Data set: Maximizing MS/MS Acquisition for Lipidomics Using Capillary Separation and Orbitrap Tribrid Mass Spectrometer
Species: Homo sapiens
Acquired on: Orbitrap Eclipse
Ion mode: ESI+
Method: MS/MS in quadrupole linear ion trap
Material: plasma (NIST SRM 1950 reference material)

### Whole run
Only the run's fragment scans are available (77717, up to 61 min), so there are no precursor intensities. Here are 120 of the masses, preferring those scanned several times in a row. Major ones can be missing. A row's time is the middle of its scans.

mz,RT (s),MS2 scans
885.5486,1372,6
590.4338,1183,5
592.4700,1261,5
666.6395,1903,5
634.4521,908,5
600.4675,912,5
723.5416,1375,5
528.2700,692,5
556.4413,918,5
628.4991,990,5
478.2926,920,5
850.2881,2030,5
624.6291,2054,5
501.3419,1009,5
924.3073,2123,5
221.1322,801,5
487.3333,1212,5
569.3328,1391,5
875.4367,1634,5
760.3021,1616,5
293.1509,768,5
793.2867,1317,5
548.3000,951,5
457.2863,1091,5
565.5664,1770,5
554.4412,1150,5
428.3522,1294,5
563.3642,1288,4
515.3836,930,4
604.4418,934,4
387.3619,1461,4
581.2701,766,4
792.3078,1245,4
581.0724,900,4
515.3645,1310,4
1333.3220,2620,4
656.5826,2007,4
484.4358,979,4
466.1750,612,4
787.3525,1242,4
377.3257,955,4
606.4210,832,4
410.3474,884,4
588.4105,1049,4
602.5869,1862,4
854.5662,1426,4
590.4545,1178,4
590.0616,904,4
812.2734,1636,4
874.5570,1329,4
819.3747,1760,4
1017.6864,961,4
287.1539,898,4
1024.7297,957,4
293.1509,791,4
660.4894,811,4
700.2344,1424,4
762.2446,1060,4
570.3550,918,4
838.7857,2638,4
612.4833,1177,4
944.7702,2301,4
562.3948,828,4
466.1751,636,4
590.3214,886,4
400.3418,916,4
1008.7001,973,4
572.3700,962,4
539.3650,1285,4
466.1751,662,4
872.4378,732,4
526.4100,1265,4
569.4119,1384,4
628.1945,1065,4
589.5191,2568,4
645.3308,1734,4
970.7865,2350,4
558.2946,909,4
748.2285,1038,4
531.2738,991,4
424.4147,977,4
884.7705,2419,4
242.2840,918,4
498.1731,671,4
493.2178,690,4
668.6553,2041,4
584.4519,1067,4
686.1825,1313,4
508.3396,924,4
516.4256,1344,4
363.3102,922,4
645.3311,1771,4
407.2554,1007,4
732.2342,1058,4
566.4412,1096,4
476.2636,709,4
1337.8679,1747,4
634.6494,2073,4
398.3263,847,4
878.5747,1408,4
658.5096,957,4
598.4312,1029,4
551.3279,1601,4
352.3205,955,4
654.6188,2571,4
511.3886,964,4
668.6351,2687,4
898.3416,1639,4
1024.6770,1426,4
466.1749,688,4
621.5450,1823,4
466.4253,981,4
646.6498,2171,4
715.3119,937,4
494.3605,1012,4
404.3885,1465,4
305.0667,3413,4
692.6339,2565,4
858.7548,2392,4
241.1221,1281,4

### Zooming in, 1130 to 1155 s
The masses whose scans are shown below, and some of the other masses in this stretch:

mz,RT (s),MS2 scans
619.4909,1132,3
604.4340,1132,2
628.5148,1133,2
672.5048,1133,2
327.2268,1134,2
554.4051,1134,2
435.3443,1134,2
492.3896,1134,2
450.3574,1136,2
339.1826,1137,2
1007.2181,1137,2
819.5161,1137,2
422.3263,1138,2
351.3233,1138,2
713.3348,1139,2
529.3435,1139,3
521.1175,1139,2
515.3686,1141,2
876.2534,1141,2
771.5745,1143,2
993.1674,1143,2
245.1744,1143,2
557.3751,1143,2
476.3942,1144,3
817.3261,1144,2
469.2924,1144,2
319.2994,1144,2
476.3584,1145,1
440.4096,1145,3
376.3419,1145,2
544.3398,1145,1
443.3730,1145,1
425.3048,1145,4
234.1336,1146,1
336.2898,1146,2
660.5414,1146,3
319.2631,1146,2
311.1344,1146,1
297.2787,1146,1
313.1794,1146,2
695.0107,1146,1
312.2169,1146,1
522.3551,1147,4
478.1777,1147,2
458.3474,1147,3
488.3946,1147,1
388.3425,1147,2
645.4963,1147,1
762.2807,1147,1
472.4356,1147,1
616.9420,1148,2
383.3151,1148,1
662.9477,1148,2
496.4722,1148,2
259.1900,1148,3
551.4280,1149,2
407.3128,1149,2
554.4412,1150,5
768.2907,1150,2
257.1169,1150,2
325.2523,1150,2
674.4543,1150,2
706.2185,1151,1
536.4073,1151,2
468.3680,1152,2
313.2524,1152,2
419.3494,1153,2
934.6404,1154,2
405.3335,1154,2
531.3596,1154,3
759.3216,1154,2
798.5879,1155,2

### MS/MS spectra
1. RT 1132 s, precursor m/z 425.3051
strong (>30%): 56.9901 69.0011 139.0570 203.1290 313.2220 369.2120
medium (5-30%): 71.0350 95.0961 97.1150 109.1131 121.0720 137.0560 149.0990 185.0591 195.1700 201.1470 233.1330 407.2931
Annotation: Tentative composition C28H41O3+. Much of the strong signal is not assigned to this ion.

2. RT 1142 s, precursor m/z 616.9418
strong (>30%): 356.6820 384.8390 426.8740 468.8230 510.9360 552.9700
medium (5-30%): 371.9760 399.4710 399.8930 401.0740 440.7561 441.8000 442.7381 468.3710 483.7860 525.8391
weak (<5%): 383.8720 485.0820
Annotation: Likely inorganic or metal-containing ion. (p = 0.65)

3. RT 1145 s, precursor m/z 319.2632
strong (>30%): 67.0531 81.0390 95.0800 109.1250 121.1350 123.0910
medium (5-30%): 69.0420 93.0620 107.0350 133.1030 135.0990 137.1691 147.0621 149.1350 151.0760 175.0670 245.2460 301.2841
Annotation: Tentative composition C21H35O2+. Much of the strong signal is not assigned to this ion.

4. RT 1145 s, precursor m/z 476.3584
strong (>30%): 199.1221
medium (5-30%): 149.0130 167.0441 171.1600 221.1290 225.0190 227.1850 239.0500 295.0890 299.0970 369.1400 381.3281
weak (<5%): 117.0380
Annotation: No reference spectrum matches. Formula: undetermined.

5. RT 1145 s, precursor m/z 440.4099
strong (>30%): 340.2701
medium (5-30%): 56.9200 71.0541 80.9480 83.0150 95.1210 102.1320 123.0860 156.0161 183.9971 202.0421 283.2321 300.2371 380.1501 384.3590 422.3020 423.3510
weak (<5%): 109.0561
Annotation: Tentative composition C27H54NO3+. This scan alone may not settle the call.

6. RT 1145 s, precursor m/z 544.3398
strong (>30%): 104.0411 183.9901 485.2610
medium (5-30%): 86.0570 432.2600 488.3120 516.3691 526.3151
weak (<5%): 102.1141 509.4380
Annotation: Tentative composition C28H51NO7P+. This scan alone may not settle the call. Much of the strong signal is not assigned to this ion.

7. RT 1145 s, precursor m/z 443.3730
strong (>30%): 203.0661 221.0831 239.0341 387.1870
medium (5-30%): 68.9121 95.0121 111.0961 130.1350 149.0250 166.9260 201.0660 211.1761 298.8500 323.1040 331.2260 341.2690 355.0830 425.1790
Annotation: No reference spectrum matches. Formula: undetermined.

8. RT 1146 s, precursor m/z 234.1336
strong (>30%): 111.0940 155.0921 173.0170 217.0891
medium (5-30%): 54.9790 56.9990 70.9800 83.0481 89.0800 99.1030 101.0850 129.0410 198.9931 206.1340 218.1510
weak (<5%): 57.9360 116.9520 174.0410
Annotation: Tentative composition C10H20NO5+.

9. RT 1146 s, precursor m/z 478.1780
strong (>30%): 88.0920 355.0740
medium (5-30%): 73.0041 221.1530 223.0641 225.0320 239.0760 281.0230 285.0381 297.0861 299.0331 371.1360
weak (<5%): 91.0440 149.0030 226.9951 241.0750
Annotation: Likely siloxane background ion. This scan alone may not settle the call. (p = 0.93)

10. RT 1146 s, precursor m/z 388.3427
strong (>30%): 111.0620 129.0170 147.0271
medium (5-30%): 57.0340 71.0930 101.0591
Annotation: Composition C22H46NO4+; not identified further. This scan alone may not settle the call.

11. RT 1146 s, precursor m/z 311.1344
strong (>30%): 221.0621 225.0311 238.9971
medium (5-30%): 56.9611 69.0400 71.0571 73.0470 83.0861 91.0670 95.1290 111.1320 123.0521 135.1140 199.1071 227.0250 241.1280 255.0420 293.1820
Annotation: Likely siloxane background ion. This scan alone may not settle the call. (p = 0.93)

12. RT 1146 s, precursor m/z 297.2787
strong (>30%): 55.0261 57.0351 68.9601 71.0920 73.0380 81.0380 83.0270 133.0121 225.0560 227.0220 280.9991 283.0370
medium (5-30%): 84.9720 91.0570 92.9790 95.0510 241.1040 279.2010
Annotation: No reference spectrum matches. Formula: undetermined.

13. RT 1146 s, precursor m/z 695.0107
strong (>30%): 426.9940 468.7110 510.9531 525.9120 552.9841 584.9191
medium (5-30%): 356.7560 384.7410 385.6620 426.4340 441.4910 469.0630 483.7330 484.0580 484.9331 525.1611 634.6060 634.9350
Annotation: Likely inorganic or metal-containing ion. (p = 0.65)

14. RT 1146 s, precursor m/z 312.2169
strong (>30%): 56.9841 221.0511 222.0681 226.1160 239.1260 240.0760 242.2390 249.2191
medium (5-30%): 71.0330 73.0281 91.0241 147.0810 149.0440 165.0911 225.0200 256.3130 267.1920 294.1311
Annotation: Tentative composition C17H30NO4+.

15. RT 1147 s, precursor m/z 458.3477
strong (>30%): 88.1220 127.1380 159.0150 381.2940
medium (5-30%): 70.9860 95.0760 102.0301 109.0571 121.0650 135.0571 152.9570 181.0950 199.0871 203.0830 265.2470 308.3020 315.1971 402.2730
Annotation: Tentative composition C25H48NO6+. Much of the strong signal is not assigned to this ion.

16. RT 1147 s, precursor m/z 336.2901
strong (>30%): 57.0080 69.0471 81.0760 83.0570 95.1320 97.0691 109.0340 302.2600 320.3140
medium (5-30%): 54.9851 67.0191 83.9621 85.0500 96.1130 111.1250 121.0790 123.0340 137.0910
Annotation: Tentative composition C21H38NO2+. Much of the strong signal is not assigned to this ion.

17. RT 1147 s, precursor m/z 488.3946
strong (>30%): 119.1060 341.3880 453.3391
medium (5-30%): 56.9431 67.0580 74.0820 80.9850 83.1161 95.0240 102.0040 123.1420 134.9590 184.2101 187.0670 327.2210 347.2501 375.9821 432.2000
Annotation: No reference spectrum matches. Formula: undetermined.

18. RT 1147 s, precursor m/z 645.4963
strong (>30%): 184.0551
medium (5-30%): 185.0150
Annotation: Composition C35H70N2O6P+; not identified further. This scan alone may not settle the call. Much of the strong signal is not assigned to this ion.

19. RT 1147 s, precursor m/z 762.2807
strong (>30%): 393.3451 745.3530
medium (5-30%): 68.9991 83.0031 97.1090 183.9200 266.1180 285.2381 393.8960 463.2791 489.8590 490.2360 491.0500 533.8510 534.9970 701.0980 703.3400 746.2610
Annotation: Tentative composition C33H48NO19+. This ion alone may not settle the call. Much of the strong signal is not assigned to this ion.

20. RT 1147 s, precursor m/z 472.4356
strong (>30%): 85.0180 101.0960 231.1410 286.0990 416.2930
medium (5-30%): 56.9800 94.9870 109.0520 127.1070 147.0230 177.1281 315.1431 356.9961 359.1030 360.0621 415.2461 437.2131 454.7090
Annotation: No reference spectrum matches. Formula: undetermined.

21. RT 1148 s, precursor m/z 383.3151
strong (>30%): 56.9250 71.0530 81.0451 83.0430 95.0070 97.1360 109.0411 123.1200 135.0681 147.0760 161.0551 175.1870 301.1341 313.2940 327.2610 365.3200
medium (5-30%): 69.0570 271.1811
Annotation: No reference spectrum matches. Formula: undetermined.

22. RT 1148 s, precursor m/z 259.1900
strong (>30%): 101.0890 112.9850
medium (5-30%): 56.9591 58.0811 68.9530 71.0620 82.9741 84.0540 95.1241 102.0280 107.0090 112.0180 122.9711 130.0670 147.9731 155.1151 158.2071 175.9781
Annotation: Tentative composition C14H27O4+. This scan alone may not settle the call. Much of the strong signal is not assigned to this ion.

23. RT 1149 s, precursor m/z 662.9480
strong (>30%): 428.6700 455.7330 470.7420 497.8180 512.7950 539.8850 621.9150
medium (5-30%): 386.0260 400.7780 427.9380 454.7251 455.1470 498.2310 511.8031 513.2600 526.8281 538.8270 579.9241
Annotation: Likely inorganic or metal-containing ion. (p = 0.65)

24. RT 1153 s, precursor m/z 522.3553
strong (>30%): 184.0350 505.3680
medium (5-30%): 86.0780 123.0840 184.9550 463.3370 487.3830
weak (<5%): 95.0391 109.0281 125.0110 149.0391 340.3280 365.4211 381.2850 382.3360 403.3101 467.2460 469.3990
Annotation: Tentative composition C26H53NO7P+. This scan alone may not settle the call.

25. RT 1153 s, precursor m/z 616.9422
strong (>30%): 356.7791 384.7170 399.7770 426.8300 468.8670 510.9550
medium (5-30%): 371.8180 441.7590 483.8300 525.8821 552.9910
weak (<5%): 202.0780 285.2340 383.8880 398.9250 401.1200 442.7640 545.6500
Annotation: Likely inorganic or metal-containing ion. (p = 0.65)

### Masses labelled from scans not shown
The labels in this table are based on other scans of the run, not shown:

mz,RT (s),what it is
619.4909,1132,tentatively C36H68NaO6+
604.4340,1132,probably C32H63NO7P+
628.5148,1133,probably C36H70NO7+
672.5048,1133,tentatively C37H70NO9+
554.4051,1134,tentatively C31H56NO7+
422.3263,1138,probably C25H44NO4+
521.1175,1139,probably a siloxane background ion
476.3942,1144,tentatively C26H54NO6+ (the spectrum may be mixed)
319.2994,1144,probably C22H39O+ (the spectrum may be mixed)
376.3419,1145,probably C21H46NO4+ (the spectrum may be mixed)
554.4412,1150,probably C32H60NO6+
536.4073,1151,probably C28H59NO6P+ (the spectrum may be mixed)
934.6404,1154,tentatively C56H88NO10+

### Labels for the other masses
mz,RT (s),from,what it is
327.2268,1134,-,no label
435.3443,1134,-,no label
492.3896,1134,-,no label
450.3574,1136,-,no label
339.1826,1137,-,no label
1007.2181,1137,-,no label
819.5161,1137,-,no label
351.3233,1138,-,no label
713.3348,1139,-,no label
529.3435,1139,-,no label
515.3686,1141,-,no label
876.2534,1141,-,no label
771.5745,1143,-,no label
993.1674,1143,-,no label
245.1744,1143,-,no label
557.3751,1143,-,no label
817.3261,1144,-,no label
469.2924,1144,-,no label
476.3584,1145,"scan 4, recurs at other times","no label (perhaps background, or a peak's tail)"
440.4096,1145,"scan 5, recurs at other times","tentatively C27H54NO3+ (perhaps background, or a peak's tail)"
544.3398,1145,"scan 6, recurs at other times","tentatively C28H51NO7P+ (the spectrum may be mixed) (perhaps background, or a peak's tail)"
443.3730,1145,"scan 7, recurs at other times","no label (perhaps background, or a peak's tail)"
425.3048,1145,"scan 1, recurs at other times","tentatively C28H41O3+ (the spectrum may be mixed) (perhaps background, or a peak's tail)"
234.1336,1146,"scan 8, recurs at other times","tentatively C10H20NO5+ (perhaps background, or a peak's tail)"
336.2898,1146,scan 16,tentatively C21H38NO2+ (the spectrum may be mixed)
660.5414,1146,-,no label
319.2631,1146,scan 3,tentatively C21H35O2+ (the spectrum may be mixed)
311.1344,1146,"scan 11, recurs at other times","probably a siloxane background ion (perhaps background, or a peak's tail)"
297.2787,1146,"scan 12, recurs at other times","no label (perhaps background, or a peak's tail)"
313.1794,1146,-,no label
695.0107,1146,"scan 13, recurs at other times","probably an inorganic or metal-containing ion (perhaps background, or a peak's tail)"
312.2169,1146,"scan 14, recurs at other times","tentatively C17H30NO4+ (perhaps background, or a peak's tail)"
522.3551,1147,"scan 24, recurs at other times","tentatively C26H53NO7P+ (perhaps background, or a peak's tail)"
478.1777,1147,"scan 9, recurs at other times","probably a siloxane background ion (perhaps background, or a peak's tail)"
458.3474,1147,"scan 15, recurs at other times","tentatively C25H48NO6+ (the spectrum may be mixed) (perhaps background, or a peak's tail)"
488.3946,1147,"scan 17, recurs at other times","no label (perhaps background, or a peak's tail)"
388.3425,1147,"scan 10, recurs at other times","probably C22H46NO4+ (perhaps background, or a peak's tail)"
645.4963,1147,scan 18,probably C35H70N2O6P+ (the spectrum may be mixed)
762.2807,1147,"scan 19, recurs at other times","tentatively C33H48NO19+ (the spectrum may be mixed) (perhaps background, or a peak's tail)"
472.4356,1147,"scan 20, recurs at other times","no label (perhaps background, or a peak's tail)"
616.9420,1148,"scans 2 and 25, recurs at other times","probably an inorganic or metal-containing ion (perhaps background, or a peak's tail)"
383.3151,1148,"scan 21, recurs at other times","no label (perhaps background, or a peak's tail)"
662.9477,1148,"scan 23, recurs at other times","probably an inorganic or metal-containing ion (perhaps background, or a peak's tail)"
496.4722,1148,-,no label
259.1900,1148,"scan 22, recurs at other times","tentatively C14H27O4+ (the spectrum may be mixed) (perhaps background, or a peak's tail)"
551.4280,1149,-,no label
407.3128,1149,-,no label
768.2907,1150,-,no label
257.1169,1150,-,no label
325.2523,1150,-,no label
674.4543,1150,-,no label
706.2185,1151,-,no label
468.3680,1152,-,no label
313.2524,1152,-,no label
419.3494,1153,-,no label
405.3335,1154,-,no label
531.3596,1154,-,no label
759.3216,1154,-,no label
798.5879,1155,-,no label